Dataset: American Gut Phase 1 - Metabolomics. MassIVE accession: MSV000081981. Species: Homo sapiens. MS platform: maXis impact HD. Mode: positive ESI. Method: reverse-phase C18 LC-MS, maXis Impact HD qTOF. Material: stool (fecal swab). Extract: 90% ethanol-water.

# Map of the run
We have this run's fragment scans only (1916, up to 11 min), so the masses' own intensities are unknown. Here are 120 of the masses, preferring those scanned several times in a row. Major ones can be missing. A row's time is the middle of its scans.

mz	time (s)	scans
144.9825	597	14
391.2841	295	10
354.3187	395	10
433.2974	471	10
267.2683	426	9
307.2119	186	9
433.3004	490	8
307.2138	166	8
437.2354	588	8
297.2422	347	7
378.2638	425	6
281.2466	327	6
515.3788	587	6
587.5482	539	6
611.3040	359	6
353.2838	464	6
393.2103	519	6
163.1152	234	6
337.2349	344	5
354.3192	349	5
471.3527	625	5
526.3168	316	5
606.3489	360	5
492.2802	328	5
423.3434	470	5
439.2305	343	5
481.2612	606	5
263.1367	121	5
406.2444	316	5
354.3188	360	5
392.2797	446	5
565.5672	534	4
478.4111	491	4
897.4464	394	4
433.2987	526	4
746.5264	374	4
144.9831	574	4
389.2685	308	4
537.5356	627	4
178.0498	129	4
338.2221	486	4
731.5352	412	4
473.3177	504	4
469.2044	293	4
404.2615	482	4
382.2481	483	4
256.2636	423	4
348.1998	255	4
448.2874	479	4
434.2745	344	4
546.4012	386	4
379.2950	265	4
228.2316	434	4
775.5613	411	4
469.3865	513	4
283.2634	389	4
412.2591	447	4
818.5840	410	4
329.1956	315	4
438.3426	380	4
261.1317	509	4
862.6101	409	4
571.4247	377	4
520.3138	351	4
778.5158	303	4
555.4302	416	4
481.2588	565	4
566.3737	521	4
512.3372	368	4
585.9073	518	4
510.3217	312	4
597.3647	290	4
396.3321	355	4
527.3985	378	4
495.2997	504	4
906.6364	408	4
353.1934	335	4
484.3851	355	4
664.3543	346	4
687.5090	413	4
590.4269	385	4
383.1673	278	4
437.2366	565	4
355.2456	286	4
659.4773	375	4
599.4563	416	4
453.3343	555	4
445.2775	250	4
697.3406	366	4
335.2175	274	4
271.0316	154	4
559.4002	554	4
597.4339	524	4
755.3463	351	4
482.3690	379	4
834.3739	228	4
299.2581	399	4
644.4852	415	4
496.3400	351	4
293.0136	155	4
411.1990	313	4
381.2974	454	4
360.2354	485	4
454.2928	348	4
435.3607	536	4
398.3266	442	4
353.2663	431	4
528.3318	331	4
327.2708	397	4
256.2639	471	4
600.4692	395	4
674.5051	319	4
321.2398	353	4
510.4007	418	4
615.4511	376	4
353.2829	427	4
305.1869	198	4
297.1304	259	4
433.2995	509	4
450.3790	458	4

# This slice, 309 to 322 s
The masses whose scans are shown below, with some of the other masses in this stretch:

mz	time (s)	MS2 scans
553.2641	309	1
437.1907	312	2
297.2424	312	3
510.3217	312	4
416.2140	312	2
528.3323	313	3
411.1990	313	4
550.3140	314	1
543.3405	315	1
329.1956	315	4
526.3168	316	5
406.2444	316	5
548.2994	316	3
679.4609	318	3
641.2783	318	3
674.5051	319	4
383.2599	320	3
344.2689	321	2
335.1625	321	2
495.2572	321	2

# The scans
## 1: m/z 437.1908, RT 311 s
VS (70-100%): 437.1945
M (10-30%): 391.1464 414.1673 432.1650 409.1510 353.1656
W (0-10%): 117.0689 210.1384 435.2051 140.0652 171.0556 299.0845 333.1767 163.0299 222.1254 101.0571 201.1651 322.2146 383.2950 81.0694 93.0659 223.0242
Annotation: Tentative composition C24H30NaO6+. A better scan would help confirm this.

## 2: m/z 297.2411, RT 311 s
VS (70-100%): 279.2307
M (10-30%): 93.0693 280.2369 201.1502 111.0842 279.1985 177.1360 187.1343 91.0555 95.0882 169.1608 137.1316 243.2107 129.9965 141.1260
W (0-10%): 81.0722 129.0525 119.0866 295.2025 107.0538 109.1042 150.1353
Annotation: Tentative composition C18H33O3+.

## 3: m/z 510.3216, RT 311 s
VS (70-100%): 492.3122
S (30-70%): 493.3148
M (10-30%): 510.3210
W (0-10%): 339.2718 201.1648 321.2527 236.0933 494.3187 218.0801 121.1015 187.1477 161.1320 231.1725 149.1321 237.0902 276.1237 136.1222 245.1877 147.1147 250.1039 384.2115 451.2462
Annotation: Tentative composition C31H44NO5+. Confidence 0.89. Class: Steroids and steroid derivatives.
Assigned peaks:
  510.3210 = C31H44NO5+ precursor
  492.3122 = C31H42NO4+ loss of H2O
  231.1725 = C16H23O+
  218.0801 = C12H12NO3+
  187.1477 = C14H19+
  161.1320 = C12H17+
  121.1015 = C9H13+

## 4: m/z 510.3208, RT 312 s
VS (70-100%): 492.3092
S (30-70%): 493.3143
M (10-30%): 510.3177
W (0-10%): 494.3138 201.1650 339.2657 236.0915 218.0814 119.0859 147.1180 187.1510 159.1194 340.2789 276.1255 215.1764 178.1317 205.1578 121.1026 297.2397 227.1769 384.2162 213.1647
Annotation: Ion formula C31H44NO5+; adduct and structure open. This ion alone may not settle the call. Confidence 0.94.
Assigned peaks:
  510.3177 = C31H44NO5+ precursor
  492.3092 = C31H42NO4+ loss of H2O
  339.2657 = C24H35O+
  236.0915 = C12H14NO4+
  218.0814 = C12H12NO3+
  119.0859 = C9H11+

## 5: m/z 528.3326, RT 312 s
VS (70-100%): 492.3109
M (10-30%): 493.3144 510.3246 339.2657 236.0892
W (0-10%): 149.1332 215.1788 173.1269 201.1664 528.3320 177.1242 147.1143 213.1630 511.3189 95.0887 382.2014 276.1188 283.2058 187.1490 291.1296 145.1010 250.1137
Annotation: Ion C31H46NO6+, likely [M+H]+ of C31H45NO6; structure open. A better scan would help confirm this. Confidence 0.71.
Assigned peaks:
  528.3320 = C31H46NO6+ precursor
  492.3109 = C31H42NO4+ loss of 2 H2O
  382.2014 = C23H28NO4+
  339.2657 = C24H35O+
  283.2058 = C20H27O+
  215.1788 = C16H23+
  213.1630 = C16H21+
  145.1010 = C11H13+
Possible structures for C31H45NO6 [M+H]+ (probability):
  CC(CCC(=O)Nc1ccc(O)c(C(=O)O)c1)C1CCC2C3CCC4CC(O)CCC4(C)C3CC(O)C12C (in silico) 12%
  CC(CCC(=O)Nc1ccc(O)c(C(=O)O)c1)C1CCC2C3C(O)CC4CC(O)CCC4(C)C3CCC12C 4%
  other 84%

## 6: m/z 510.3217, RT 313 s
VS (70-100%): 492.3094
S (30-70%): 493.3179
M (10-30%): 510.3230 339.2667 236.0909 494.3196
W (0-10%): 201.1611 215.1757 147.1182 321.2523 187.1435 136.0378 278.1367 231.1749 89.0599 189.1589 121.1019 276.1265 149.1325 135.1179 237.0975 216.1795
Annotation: Comes out with scan 5, and the two masses fit one molecule, C31H45NO6, as [M+H]+ there and [M+H-H2O]+ here. That would make the ion C31H44NO5+.
Assigned peaks:
  510.3230 = C31H44NO5+ precursor
  493.3179 = C31H43NO4+•
  492.3094 = C31H42NO4+ loss of H2O
  339.2667 = C24H35O+
  278.1367 = C15H20NO4+
  236.0909 = C12H14NO4+
  231.1749 = C16H23O+
  149.1325 = C11H17+
  121.1019 = C9H13+

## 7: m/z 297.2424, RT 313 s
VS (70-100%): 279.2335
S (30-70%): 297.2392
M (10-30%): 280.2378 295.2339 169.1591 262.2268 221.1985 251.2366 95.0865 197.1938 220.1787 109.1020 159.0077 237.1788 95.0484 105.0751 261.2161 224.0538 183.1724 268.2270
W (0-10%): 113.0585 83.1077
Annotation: Precursor loses CH2O2 to 251.2366. Low-mass fragments fit 169.1591 C11H21O+.

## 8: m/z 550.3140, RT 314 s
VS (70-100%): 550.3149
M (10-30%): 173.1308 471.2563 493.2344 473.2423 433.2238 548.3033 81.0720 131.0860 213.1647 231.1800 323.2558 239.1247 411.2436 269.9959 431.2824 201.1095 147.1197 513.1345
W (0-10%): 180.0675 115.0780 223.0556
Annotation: Appears at about the same time as scan 5, and together they fit one molecule, C31H45NO6, as [M+H]+ there and [M+Na]+ here. That would make the ion C31H45NNaO6+.

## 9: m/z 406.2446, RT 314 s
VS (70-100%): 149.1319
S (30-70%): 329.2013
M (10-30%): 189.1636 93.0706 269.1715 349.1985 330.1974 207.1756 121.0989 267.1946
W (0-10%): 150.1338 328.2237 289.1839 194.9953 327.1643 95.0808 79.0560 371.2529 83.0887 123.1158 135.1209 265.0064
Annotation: Tentative composition C19H36NO8+. A better scan would help confirm this. Confidence 0.83.
Assigned peaks:
  267.1946 = C16H27O3+
  189.1636 = C14H21+
  149.1319 = C11H17+
  123.1158 = C9H15+
  93.0706 = C7H9+

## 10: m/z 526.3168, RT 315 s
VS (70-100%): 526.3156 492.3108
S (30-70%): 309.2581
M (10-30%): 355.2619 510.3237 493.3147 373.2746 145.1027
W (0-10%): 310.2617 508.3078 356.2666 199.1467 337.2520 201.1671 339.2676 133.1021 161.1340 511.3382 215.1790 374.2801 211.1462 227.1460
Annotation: Tentative composition C31H44NO6+. A better scan would help confirm this.

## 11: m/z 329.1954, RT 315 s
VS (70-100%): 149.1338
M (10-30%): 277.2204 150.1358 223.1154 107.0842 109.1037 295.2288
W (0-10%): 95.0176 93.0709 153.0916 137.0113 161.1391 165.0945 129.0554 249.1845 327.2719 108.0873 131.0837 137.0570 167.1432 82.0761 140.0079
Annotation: Tentative composition C17H29O6+. A better scan would help confirm this.

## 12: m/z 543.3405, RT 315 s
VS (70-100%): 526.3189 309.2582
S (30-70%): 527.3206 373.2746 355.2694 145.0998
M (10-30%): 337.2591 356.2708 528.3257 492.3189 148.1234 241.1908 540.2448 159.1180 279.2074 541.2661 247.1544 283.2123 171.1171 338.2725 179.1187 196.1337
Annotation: Tentative composition C31H47N2O6+. A better scan would help confirm this. Confidence 0.69.
Assigned peaks:
  527.3206 = C31H45NO6+•
  492.3189 = C27H44N2O6+•
  373.2746 = C24H37O3+
  356.2708 = C24H36O2+•
  338.2725 = C23H34N2+•
  337.2591 = C17H37O6+
  309.2582 = C23H33+
  279.2074 = C16H27N2O2+
  247.1544 = C12H23O5+
  241.1908 = C13H25N2O2+
  196.1337 = C11H18NO2+
  171.1171 = C13H15+
  148.1234 = C11H16+•

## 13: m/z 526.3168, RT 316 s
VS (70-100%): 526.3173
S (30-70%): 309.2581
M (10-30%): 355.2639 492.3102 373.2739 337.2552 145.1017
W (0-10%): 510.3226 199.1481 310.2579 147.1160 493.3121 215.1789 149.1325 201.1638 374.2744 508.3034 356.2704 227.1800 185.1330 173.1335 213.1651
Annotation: Tentative composition C31H44NO6+. A better scan would help confirm this. Confidence 0.69.
Assigned peaks:
  526.3173 = C31H44NO6+ precursor
  508.3034 = C31H42NO5+ loss of H2O
  373.2739 = C24H37O3+
  356.2704 = C24H36O2+•
  355.2639 = C24H35O2+
  309.2581 = C23H33+
  227.1800 = C17H23+
  215.1789 = C16H23+
  201.1638 = C15H21+
  199.1481 = C15H19+
  185.1330 = C14H17+
  149.1325 = C11H17+
  147.1160 = C11H15+
  145.1017 = C11H13+

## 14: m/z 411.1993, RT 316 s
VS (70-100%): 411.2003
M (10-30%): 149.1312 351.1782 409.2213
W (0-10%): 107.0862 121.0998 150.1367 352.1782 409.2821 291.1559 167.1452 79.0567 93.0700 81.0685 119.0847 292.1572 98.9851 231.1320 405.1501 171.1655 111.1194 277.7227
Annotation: Ion formula C19H32NaO8+; adduct and structure open. A better scan would help confirm this. Confidence 0.93.
Assigned peaks:
  411.2003 = C19H32NaO8+ precursor
  351.1782 = C17H28NaO6+ loss of C2H4O2
  291.1559 = C15H24NaO4+
  149.1312 = C11H17+
  119.0847 = C9H11+
  107.0862 = C8H11+
  93.0700 = C7H9+

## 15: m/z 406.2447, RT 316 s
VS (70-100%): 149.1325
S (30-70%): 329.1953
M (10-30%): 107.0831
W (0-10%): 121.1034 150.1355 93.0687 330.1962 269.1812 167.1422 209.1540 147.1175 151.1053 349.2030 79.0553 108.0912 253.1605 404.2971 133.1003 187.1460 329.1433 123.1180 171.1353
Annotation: Tentative composition C19H36NO8+. A better scan would help confirm this. Confidence 0.86.
Assigned peaks:
  329.1953 = C17H29O6+ loss of C2H7NO2
  167.1422 = C11H19O+
  149.1325 = C11H17+
  93.0687 = C7H9+
Possible structures for C19H32O8 [M+NH4]+ (probability):
  icariside B5, CC1=CC(=O)CC(C)(C)C1(O)CCC(C)OC1OC(CO)C(O)C(O)C1O 6%
  Rehmaionoside C, CC(=O)C=CC1(O)C(C)(C)CCCC1(C)OC1OC(CO)C(O)C(O)C1O 4%
  other 90%

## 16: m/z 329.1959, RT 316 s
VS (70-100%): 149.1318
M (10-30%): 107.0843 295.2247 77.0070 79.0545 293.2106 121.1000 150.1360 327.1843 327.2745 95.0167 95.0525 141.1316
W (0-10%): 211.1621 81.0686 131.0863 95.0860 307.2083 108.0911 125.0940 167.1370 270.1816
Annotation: Tentative composition C17H29O6+.

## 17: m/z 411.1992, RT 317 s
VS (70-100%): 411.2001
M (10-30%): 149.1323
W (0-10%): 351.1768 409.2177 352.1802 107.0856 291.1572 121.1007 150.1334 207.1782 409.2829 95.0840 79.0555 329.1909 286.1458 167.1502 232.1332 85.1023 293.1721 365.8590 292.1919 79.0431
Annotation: Tentative composition C19H32NaO8+. A better scan would help confirm this. Confidence 0.81.
Assigned peaks:
  411.2001 = C19H32NaO8+ precursor
  351.1768 = C17H28NaO6+ loss of C2H4O2
  329.1909 = C15H30NaO6+ loss of C4H2O2
  293.1721 = C15H26NaO4+
  149.1323 = C11H17+
  121.1007 = C9H13+
  107.0856 = C8H11+

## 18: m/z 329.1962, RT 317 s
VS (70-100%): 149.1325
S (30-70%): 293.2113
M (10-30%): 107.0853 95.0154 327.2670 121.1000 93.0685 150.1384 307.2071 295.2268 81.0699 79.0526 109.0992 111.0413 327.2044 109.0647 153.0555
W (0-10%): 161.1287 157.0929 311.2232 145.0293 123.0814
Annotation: Tentative composition C17H29O6+.

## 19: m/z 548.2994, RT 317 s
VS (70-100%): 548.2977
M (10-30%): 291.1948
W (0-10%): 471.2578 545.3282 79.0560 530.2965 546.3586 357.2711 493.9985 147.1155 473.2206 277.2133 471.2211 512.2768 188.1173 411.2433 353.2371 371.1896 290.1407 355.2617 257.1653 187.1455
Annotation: Tentative composition C31H43NNaO6+. This ion alone may not settle the call.

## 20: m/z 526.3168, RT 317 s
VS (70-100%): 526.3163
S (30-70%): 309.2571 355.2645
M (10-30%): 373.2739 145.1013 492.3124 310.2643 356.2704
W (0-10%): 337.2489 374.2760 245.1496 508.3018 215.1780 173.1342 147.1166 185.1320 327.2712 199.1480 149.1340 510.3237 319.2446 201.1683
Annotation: Tentative composition C31H44NO6+. A better scan would help confirm this. Confidence 0.71.
Assigned peaks:
  526.3163 = C31H44NO6+ precursor
  508.3018 = C31H42NO5+ loss of H2O
  373.2739 = C24H37O3+
  355.2645 = C24H35O2+
  310.2643 = C23H34+•
  309.2571 = C23H33+
  215.1780 = C16H23+
  199.1480 = C15H19+
  185.1320 = C14H17+
  147.1166 = C11H15+
  145.1013 = C11H13+

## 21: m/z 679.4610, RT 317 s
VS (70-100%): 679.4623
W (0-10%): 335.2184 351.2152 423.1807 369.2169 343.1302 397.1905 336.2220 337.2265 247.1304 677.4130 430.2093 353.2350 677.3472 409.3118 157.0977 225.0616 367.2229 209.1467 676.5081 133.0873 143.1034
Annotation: Tentative composition C33H68NaO12+. This ion alone may not settle the call.

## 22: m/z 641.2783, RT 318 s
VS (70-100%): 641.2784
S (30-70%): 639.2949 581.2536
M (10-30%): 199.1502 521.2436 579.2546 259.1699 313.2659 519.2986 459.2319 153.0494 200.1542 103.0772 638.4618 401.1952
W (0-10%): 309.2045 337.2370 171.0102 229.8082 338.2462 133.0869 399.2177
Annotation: Tentative composition C29H46NaO14+. A better scan would help confirm this.

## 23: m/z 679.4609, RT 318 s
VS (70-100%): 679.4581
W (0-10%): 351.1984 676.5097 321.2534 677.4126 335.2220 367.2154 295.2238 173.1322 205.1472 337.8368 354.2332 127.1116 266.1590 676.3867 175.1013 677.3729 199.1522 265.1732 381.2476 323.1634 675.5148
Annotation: Tentative composition C33H68NaO12+. This ion alone may not settle the call.

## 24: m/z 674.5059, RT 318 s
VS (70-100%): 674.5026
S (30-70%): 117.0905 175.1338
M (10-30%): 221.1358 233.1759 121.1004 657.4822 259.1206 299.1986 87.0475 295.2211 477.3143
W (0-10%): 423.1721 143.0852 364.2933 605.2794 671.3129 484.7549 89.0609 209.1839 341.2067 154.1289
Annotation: Tentative composition C33H72NO12+. A better scan would help confirm this.

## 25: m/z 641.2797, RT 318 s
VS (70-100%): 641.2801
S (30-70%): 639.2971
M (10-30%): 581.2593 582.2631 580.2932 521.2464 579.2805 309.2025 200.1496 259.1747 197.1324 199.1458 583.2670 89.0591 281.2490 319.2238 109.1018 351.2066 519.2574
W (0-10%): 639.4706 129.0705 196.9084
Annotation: Tentative composition C29H46NaO14+. A better scan would help confirm this.

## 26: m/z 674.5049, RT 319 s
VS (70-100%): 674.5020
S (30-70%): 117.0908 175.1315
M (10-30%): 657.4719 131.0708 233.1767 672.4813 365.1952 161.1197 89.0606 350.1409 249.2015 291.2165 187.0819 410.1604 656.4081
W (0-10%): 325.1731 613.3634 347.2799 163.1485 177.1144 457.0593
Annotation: Tentative composition C33H72NO12+. A better scan would help confirm this. Confidence 0.73.
Assigned peaks:
  674.5020 = C33H72NO12+ precursor
  365.1952 = C20H29O6+
  347.2799 = C19H39O5+
  291.2165 = C15H31O5+
  233.1767 = C15H23NO+•
  177.1144 = C11H15NO+•
  175.1315 = C9H19O3+
  163.1485 = C12H19+
  161.1197 = C11H15N+•
  131.0708 = C6H11O3+
  117.0908 = C6H13O2+

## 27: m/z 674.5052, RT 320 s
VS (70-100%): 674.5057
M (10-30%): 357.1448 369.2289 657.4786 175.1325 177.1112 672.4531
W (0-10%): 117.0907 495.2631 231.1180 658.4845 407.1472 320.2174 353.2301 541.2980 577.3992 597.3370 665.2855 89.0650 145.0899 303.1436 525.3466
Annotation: Tentative composition C33H72NO12+. A better scan would help confirm this.

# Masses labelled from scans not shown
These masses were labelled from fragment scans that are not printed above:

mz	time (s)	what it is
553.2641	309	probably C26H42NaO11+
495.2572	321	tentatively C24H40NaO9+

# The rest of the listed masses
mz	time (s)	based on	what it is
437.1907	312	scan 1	tentatively C24H30NaO6+
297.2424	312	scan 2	tentatively C18H33O3+
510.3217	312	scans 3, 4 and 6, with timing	probably [M+H-H2O]+ of the molecule that gives 528.3323 (C31H45NO6)
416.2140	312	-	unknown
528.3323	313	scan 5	probably C31H45NO6 [M+H]+
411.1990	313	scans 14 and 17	probably C19H32NaO8+
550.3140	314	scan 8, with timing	probably [M+Na]+ of the molecule that gives 528.3323 (C31H45NO6)
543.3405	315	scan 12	tentatively C31H47N2O6+
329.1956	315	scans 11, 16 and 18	tentatively C17H29O6+
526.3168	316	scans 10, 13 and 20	tentatively C31H44NO6+
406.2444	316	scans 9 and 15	tentatively C19H36NO8+
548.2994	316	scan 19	tentatively C31H43NNaO6+
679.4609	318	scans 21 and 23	tentatively C33H68NaO12+
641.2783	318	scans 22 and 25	tentatively C29H46NaO14+
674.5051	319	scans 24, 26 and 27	tentatively C33H72NO12+
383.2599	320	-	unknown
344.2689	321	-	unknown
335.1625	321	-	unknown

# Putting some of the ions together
- At 313 s, 3 masses probably come from one molecule, C31H45NO6: 528.3323 [M+H]+, 550.3140 [M+Na]+ and 510.3217 [M+H-H2O]+.